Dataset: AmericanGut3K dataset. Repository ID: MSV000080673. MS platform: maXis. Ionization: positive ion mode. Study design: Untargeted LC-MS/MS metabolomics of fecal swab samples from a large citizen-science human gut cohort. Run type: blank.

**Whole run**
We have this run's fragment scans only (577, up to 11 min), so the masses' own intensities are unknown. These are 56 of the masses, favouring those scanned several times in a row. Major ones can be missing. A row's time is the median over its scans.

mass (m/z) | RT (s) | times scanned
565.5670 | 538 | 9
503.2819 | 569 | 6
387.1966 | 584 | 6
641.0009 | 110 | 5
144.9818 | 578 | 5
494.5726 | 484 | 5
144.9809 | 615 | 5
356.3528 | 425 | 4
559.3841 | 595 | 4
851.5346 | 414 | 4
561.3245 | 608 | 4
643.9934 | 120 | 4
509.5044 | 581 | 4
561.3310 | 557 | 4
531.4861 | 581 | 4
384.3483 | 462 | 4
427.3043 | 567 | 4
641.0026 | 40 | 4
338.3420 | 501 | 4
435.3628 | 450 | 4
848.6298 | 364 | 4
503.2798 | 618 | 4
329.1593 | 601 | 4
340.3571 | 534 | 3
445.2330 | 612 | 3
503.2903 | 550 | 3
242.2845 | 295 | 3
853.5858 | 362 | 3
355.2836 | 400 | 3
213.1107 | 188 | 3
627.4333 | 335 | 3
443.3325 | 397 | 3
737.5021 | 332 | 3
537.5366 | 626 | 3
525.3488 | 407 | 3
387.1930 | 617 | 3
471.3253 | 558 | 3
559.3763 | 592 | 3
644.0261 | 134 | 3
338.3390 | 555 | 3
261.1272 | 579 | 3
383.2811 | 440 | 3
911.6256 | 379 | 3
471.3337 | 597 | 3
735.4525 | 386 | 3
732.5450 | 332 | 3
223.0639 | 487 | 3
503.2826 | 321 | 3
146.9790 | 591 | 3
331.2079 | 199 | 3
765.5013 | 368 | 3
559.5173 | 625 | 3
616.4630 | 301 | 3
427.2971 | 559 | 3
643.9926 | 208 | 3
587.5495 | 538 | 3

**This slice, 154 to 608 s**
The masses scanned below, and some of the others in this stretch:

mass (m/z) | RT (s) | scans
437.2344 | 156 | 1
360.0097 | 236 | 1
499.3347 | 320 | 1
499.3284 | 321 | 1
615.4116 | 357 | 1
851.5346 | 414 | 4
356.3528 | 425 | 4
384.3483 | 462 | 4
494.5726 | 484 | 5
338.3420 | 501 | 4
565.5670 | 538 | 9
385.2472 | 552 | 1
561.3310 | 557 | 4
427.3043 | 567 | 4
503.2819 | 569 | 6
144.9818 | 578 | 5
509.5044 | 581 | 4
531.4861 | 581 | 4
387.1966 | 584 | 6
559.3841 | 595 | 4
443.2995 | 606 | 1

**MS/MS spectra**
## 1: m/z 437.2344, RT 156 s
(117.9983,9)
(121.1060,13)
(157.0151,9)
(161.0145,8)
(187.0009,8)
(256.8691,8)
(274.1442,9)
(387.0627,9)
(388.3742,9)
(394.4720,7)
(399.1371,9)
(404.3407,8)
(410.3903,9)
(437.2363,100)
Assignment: Tentative composition C18H38NaO10+. This ion alone may not settle the call.

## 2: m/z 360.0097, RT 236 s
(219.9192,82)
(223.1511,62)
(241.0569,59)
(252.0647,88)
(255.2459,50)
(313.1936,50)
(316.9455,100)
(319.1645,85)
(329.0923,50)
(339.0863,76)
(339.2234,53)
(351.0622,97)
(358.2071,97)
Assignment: Tentative composition C13H11N3NaO4S2+.

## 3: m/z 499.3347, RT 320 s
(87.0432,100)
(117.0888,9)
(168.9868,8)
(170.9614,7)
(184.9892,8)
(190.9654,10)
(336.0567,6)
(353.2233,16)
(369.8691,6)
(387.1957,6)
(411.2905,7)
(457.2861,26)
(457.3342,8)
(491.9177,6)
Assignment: Neutral losses: C3H6 to 457.2861. By mass alone: 87.0432 C4H7O2+. No confident formula. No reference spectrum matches.

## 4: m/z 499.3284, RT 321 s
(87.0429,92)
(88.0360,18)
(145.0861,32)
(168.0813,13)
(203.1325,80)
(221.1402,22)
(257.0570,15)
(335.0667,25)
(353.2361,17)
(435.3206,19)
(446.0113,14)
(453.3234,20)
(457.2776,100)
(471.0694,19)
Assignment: Neutral losses: CH2O2 to 453.3234. By mass alone: 145.0861 C7H13O3+, 87.0429 C4H7O2+. No confident formula. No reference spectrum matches.

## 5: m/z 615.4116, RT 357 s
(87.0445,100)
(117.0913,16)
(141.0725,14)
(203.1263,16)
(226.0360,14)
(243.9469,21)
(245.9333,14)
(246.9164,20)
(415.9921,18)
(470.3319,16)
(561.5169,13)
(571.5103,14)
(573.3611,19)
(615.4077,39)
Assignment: Tentative composition C33H59O10+. A better scan would help confirm this.

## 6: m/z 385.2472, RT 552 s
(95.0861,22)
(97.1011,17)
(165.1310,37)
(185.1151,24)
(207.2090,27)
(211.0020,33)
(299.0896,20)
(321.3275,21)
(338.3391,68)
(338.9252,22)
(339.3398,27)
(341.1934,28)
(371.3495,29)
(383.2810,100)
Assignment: By mass alone: 97.1011 C7H13+, 95.0861 C7H11+. No confident formula. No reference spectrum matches.

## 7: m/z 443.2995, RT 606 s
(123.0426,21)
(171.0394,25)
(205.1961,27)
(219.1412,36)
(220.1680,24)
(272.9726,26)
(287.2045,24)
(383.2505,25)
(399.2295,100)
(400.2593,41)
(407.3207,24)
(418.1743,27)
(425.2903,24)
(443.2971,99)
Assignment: Neutral losses: HCl to 407.3207. By mass alone: 171.0394 C6H7N2O4+. No confident formula. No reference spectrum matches.

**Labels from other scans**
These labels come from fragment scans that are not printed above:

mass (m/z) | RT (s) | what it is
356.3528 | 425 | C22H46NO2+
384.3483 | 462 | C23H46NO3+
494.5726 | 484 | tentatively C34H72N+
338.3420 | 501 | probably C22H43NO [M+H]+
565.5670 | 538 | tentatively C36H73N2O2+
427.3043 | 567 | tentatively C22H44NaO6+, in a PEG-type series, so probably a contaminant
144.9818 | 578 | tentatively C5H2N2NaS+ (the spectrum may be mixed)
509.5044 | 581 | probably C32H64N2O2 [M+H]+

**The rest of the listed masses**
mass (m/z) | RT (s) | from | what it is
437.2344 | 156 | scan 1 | tentatively C18H38NaO10+
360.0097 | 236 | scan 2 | tentatively C13H11N3NaO4S2+
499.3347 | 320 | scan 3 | unknown
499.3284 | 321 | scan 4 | unknown
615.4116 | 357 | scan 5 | tentatively C33H59O10+
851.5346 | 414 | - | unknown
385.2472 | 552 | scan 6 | unknown
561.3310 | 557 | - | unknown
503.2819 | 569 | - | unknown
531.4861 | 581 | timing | probably [M+Na]+ of the molecule that gives 509.5044 (C32H64N2O2)
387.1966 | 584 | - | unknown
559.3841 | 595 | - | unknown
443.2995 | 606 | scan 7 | unknown

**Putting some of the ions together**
- At 581 s, 2 masses probably come from one molecule, C32H64N2O2: 509.5044 [M+H]+ and 531.4861 [M+Na]+.